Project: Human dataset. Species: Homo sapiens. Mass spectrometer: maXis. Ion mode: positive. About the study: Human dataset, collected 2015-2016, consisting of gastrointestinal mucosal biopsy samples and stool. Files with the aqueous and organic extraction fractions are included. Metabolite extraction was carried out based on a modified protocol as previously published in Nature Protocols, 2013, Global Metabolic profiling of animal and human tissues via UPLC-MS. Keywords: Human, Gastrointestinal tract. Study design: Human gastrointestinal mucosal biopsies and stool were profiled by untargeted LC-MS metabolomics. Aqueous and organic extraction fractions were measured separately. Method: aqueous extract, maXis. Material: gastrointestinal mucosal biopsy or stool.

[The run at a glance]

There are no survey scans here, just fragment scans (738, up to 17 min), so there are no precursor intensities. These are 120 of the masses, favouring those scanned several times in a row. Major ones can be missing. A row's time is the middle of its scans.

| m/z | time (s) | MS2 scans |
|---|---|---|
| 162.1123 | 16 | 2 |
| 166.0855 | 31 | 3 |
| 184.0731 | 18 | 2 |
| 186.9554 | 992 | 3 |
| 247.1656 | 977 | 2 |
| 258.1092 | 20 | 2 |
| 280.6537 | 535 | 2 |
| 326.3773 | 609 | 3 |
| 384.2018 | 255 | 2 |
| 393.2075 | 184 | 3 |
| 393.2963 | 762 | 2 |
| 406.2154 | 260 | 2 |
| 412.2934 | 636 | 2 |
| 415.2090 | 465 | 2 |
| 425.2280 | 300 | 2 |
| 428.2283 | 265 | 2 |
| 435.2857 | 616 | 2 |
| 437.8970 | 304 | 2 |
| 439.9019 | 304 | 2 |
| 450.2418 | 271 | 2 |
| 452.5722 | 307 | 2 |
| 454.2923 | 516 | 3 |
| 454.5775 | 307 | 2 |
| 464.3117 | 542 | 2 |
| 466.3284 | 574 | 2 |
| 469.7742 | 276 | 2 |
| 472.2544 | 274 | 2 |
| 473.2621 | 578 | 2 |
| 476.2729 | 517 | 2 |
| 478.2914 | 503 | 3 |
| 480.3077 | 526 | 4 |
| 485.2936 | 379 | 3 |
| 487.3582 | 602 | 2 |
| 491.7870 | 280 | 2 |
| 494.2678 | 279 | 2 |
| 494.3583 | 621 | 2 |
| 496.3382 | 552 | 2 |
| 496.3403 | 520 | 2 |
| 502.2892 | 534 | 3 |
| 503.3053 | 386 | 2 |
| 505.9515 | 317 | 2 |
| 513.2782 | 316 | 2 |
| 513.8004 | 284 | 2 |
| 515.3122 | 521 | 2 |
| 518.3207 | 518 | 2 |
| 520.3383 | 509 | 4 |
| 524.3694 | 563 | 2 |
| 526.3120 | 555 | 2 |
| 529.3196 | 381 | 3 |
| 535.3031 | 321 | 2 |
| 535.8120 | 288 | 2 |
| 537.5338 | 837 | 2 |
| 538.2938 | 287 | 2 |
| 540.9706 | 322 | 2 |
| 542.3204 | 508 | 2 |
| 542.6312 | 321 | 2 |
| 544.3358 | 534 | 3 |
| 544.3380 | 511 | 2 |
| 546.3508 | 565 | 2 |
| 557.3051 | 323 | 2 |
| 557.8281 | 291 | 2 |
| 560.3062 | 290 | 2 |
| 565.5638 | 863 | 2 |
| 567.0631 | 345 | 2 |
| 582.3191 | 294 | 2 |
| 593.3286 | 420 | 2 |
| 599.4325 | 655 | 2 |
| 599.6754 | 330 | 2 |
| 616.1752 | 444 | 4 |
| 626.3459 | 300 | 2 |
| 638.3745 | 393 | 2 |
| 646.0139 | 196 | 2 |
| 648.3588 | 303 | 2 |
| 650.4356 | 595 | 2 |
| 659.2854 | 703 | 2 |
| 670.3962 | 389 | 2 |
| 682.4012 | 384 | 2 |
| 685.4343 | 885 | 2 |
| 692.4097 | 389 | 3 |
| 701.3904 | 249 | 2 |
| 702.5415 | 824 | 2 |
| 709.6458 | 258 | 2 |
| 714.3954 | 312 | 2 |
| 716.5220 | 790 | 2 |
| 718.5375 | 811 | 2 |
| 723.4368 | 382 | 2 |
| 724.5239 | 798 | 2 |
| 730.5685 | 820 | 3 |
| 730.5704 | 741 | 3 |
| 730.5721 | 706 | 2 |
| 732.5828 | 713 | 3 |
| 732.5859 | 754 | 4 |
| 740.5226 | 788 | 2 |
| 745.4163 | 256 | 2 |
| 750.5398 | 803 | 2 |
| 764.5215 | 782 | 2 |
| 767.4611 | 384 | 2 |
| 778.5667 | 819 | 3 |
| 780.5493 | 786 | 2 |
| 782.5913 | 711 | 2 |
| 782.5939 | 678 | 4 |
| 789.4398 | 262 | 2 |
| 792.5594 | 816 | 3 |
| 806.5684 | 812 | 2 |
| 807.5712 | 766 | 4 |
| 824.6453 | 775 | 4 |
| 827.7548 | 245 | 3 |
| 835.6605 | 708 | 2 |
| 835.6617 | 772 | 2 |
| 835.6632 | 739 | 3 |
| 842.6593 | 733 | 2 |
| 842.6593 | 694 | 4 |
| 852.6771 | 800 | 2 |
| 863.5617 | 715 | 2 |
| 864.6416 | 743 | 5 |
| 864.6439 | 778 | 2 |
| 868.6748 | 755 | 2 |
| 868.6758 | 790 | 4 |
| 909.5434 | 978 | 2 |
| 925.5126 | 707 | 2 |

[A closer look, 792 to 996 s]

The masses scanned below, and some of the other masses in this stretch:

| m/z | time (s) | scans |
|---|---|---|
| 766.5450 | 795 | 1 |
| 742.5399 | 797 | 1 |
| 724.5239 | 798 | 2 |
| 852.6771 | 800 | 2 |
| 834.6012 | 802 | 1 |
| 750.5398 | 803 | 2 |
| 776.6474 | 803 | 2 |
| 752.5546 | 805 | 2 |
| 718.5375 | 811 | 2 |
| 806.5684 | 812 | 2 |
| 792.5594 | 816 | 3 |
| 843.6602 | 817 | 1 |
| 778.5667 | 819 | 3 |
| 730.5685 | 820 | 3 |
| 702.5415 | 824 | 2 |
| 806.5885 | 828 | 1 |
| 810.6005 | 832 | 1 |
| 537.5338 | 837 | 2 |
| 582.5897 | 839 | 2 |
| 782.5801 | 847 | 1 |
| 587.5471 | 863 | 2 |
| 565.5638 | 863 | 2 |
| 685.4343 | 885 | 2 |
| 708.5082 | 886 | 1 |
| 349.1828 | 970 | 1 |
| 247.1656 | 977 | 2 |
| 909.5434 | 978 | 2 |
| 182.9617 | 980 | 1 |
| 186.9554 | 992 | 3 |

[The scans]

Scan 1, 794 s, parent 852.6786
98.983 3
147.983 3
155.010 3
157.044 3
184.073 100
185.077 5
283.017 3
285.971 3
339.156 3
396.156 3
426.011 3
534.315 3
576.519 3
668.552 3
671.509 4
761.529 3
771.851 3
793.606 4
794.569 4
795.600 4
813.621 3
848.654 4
Probably PC O-42:4, C50H94NO7P, as [M+H]+.
Annotated peaks: 184.073: C5H15NO4P+; 793.606: C47H86O7P+

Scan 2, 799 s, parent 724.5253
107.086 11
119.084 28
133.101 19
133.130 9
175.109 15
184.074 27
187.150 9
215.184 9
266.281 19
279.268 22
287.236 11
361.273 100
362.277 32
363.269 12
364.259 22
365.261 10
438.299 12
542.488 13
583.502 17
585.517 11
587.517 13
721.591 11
Ion formula C41H75NO7P+; adduct and structure open. Class: Glycerophospholipids.
Annotated peaks: 107.086: C8H11+; 119.084: C9H11+; 133.101: C10H13+; 266.281: C18H36N+; 279.268: C19H35O+; 287.236: C20H31O+; 361.273: C23H37O3+; 363.269: C26H35O+; 364.259: C18H39NO4P+; 438.299: C21H45NO6P+; 587.517: C35H72O4P+

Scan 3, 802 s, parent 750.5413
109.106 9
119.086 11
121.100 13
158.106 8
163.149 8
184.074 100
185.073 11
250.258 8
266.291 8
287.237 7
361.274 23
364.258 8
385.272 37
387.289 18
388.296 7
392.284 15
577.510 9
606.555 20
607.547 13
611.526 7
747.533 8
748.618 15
Tentative composition C43H77NO7P+. Class: Glycerophospholipids.
Annotated peaks: 119.086: C9H11+; 121.100: C9H13+; 163.149: C12H19+; 287.237: C20H31O+; 361.274: C23H37O3+; 364.258: C18H39NO4P+; 387.289: C25H39O3+; 607.547: C42H71O2+

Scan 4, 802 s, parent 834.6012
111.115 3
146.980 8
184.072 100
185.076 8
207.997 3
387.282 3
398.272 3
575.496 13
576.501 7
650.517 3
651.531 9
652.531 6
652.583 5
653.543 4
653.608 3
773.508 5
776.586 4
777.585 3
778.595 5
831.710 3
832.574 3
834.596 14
Likely formula C48H84NO8P ([M+H]+, ion C48H85NO8P+). Class: Glycerophospholipids.
Annotated peaks: 184.072: C5H15NO4P+; 834.596: precursor

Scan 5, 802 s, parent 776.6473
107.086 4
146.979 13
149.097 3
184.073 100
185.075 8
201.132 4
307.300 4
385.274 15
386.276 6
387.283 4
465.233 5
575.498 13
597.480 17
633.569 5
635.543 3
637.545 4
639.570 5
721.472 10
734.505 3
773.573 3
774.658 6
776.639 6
Probably PC O-36:0, C44H90NO7P, as [M+H]+.
Annotated peaks: 184.073: C5H15NO4P+; 385.274: C25H37O3+; 597.480: C32H70O7P+; 639.570: C43H75O3+

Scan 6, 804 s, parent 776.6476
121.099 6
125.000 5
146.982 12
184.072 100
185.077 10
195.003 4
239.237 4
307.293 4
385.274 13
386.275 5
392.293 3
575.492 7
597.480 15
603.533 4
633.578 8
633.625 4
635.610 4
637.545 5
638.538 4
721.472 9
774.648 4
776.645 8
Probably PC O-36:0, C44H90NO7P, as [M+H]+.
Annotated peaks: 125.000: C2H6O4P+; 184.072: C5H15NO4P+; 597.480: C32H70O7P+; 633.578: C41H77O4+; 776.645: precursor

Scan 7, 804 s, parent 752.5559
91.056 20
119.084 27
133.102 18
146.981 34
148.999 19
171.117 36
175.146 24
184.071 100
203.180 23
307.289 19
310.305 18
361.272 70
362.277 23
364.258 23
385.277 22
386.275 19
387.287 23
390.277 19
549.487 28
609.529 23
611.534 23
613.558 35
Tentative composition C43H79NO7P+. Class: Glycerophospholipids.
Annotated peaks: 148.999: C4H6O4P+; 171.117: C13H15+; 175.146: C13H19+; 203.180: C15H23+; 361.272: C23H37O3+; 364.258: C18H39NO4P+; 387.287: C25H39O3+; 549.487: C35H65O4+; 613.558: C41H73O3+

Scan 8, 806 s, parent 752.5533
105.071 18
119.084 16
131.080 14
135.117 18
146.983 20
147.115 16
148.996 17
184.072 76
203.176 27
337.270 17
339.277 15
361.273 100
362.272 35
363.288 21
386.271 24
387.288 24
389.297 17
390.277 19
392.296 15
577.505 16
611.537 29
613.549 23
Tentative composition C43H79NO7P+. Class: Glycerophospholipids.
Annotated peaks: 105.071: C8H9+; 119.084: C9H11+; 135.117: C10H15+; 146.983: C4H4O4P+; 184.072: C5H15NO4P+; 337.270: C21H37O3+; 361.273: C23H37O3+; 363.288: C23H39O3+; 387.288: C25H39O3+; 392.296: C27H38NO+; 611.537: C41H71O3+

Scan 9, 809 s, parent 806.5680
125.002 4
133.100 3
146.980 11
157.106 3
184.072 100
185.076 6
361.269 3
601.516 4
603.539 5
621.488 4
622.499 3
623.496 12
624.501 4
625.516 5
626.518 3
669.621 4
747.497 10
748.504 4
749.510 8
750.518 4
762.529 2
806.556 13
Likely formula C46H80NO8P ([M+H]+, ion C46H81NO8P+). Class: Glycerophospholipids.
Annotated peaks: 184.072: C5H15NO4P+; 747.497: C43H72O8P+; 749.510: C43H74O8P+

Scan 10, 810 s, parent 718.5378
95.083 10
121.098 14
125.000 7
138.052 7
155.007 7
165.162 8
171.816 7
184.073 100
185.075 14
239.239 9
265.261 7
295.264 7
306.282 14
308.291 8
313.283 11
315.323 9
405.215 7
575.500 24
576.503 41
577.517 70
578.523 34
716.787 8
Ion formula C39H77NO8P+; adduct and structure open. Class: Glycerophospholipids.
Annotated peaks: 125.000: C2H6O4P+; 165.162: C12H21+; 184.073: C5H15NO4P+; 295.264: C19H35O2+; 315.323: C20H43O2+; 575.500: C37H67O4+; 577.517: C37H69O4+

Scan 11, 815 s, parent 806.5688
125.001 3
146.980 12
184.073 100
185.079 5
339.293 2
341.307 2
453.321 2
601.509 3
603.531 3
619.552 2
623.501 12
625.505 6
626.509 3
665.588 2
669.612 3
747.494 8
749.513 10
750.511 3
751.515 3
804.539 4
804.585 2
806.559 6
Likely formula C46H80NO8P ([M+H]+, ion C46H81NO8P+). Class: Glycerophospholipids.
Annotated peaks: 184.073: C5H15NO4P+; 747.494: C43H72O8P+; 749.513: C43H74O8P+; 806.559: precursor

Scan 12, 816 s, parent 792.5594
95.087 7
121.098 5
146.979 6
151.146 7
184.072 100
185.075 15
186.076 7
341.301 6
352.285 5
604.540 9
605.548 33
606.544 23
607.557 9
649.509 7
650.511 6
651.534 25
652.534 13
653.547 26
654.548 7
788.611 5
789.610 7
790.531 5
Ion formula C45H79NO8P+; adduct and structure open. Class: Glycerophospholipids.
Annotated peaks: 184.072: C5H15NO4P+; 341.301: C21H41O3+; 352.285: C21H38NO3+; 605.548: C39H73O4+; 606.544: C38H72NO4+; 651.534: C43H71O4+; 653.547: C43H73O4+

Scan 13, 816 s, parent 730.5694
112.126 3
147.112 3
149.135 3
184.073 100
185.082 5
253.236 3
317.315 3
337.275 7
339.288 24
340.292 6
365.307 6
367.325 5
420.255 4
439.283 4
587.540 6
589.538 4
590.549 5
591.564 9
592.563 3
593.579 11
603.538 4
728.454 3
Tentative composition C41H81NO7P+.
Annotated peaks: 184.073: C5H15NO4P+; 337.275: C21H37O3+; 339.288: C21H39O3+; 587.540: C39H71O3+; 590.549: C38H72NO3+

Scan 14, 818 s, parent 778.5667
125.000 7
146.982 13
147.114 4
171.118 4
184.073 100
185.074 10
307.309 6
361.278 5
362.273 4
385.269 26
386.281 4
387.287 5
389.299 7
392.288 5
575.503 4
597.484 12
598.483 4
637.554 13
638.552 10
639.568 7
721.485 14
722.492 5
Tentative composition C45H81NO7P+.
Annotated peaks: 125.000: C2H6O4P+; 184.073: C5H15NO4P+; 385.269: C18H42O6P+; 387.287: C25H39O3+; 392.288: C20H43NO4P+; 637.554: C43H73O3+; 639.568: C43H75O3+

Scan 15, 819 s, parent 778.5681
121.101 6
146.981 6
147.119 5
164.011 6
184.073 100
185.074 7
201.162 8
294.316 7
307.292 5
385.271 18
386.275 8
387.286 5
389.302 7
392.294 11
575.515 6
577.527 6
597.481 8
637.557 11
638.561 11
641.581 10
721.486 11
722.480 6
Tentative composition C45H81NO7P+. A better scan would help confirm this.
Annotated peaks: 121.101: C9H13+; 164.011: C4H7NO4P+; 184.073: C5H15NO4P+; 201.162: C15H21+; 294.316: C20H40N+; 387.286: C25H39O3+; 389.302: C25H41O3+; 577.527: C34H74O4P+; 637.557: C43H73O3+; 638.561: C39H77NO3P+

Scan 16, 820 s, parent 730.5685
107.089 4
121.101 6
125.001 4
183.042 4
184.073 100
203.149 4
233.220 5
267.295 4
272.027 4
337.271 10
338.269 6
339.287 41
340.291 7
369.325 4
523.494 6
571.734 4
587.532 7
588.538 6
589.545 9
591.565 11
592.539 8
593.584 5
Tentative composition C41H81NO7P+. A better scan would help confirm this.
Annotated peaks: 121.101: C9H13+; 184.073: C5H15NO4P+; 337.271: C21H37O3+; 338.269: C20H36NO3+; 339.287: C21H39O3+; 592.539: C34H75NO4P+; 593.584: C39H77O3+

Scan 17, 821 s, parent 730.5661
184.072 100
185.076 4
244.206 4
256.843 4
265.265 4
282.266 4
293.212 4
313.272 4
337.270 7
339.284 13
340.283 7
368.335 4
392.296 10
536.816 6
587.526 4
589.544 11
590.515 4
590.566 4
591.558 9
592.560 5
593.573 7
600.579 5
Tentative composition C41H81NO7P+. A better scan would help confirm this.
Annotated peaks: 184.072: C5H15NO4P+; 313.272: C19H37O3+; 337.270: C21H37O3+; 340.283: C20H38NO3+; 590.515: C37H68NO4+; 590.566: C35H77NO3P+

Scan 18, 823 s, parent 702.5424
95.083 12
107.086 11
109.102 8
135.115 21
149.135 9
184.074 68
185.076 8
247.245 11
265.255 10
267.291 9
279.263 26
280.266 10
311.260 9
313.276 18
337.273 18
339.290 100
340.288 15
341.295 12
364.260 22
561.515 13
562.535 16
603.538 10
Ion formula C39H77NO7P+; adduct and structure open. Class: Glycerophospholipids.
Annotated peaks: 107.086: C8H11+; 109.102: C8H13+; 135.115: C10H15+; 184.074: C5H15NO4P+; 337.273: C21H37O3+; 339.290: C21H39O3+; 562.535: C33H73NO3P+; 603.538: C39H71O4+

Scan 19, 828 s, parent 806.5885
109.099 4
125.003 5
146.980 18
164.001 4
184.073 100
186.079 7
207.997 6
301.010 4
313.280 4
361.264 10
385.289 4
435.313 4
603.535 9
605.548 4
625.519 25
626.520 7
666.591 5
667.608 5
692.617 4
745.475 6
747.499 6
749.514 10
Tentatively the lipid PC 35:1;O2 (C43H84NO10P, [M+H]+).
Annotated peaks: 184.073: C5H15NO4P+; 385.289: C29H37+; 603.535: C39H71O4+; 666.591: C41H81NO3P+

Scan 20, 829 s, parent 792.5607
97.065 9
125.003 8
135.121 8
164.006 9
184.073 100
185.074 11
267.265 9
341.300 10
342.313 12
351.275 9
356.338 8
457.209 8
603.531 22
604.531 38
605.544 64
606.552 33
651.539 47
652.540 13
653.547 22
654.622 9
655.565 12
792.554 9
Mass differences fit C2H8NO4P to 651.539. Small ions: 97.065 C6H9O+.

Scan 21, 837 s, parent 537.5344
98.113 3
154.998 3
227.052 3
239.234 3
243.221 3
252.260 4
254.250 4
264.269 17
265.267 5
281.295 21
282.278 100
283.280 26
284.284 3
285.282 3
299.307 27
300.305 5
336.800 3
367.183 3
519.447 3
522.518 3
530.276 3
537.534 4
[M+H]+ of C34H68N2O2; a weak lead is N-[2-(hexadecanoylamino)ethyl]hexadecanamide, CCCCCCCCCCCCCCCC(=O)NCCNC(=O)CCCCCCCCCCCCCCC or something close to it. Class: Fatty Acyls. A better scan would help confirm this.
Annotated peaks: 264.269: C18H34N+; 281.295: C18H37N2+; 282.278: C18H36NO+; 299.307: C18H39N2O+; 537.534: precursor

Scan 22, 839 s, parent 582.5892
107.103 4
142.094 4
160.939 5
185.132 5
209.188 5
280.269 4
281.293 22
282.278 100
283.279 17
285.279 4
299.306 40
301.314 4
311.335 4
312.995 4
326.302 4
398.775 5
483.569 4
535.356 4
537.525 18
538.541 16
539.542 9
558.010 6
[M+NH4]+ of C36H72N2O2; probably N-[2-(hexadecanoylamino)ethyl]octadecanamide, CCCCCCCCCCCCCCCCCC(=O)NCCNC(=O)CCCCCCCCCCCCCCC or a near isomer.
Annotated peaks: 185.132: C14H17+; 281.293: C18H37N2+; 282.278: C18H36NO+; 299.306: C18H39N2O+; 326.302: C20H40NO2+

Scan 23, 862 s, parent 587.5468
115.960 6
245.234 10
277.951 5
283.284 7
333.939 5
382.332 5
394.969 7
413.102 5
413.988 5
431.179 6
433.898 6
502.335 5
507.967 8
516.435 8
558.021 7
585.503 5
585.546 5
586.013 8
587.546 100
Ion formula C36H72N2NaO2+; adduct and structure open. This ion alone may not settle the call.

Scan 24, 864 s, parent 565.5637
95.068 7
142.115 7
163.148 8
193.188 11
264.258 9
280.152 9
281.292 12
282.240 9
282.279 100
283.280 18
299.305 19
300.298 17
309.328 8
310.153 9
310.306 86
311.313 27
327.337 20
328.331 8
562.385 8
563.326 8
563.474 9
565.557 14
Tentative composition C36H73N2O2+.

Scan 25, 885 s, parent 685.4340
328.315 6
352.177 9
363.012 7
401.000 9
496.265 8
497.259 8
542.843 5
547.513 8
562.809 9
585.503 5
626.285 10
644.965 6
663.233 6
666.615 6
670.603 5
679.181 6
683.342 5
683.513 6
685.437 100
Ion formula C42H63NaO4P+; adduct and structure open. This ion alone may not settle the call.

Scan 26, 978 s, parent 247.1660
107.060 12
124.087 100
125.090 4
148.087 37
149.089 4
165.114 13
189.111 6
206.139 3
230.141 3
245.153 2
Tentative composition C12H19N6+.
Annotated peaks: 107.060: C6H7N2+; 124.087: C6H10N3+; 148.087: C8H10N3+; 165.114: C8H13N4+

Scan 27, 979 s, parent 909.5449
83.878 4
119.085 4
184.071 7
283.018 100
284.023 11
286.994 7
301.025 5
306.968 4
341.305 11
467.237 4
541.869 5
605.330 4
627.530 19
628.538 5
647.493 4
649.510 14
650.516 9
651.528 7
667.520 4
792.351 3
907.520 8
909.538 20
Tentatively the lipid PI 38:4 (C47H83O13P, [M+Na]+).
Annotated peaks: 341.305: C21H41O3+; 909.538: precursor

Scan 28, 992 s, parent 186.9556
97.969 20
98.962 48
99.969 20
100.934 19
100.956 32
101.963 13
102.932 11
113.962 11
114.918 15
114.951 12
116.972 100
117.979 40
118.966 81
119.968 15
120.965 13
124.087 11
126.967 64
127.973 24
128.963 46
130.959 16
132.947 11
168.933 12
Reads as inorganic or metal-containing ion.

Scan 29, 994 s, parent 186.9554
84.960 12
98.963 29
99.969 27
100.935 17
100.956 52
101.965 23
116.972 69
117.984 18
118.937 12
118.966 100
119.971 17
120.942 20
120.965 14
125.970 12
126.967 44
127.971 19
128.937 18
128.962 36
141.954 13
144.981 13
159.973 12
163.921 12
Reads as inorganic or metal-containing ion. A better scan would help confirm this.

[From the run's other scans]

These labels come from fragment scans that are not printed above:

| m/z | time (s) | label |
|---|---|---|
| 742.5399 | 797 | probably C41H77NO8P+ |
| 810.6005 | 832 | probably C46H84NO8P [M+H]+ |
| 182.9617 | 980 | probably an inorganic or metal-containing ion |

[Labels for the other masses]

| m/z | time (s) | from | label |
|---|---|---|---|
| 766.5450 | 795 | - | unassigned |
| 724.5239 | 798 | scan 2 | C41H75NO7P+ |
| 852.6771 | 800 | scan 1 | likely PC O-42:4, C50H94NO7P [M+H]+ |
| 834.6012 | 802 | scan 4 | probably C48H84NO8P [M+H]+ |
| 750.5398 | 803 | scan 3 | tentatively C43H77NO7P+ |
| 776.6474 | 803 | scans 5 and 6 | likely PC O-36:0, C44H90NO7P [M+H]+ |
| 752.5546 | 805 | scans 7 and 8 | tentatively C43H79NO7P+ |
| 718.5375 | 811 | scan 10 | C39H77NO8P+ |
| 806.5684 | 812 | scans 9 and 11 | probably C46H80NO8P [M+H]+ |
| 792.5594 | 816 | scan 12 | C45H79NO8P+ |
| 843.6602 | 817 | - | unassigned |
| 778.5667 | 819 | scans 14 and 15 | tentatively C45H81NO7P+ |
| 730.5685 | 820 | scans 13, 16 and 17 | tentatively C41H81NO7P+ |
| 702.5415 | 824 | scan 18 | C39H77NO7P+ |
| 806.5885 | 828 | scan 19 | tentatively PC 35:1;O2, C43H84NO10P [M+H]+ |
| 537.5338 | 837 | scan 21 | tentatively N-[2-(hexadecanoylamino)ethyl]hexadecanamide or an isomer, C34H68N2O2 [M+H]+, usually a lab contaminant |
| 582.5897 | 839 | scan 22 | likely N-[2-(hexadecanoylamino)ethyl]octadecanamide or an isomer, C36H72N2O2 [M+NH4]+, usually a lab contaminant |
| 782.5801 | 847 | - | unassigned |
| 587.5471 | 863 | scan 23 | probably C36H72N2NaO2+ |
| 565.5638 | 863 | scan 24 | tentatively C36H73N2O2+ |
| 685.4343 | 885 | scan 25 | probably C42H63NaO4P+ |
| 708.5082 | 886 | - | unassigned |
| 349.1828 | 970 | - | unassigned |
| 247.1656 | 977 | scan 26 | tentatively C12H19N6+ |
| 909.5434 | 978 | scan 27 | tentatively PI 38:4, C47H83O13P [M+Na]+ |
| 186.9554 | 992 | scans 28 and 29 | probably an inorganic or metal-containing ion |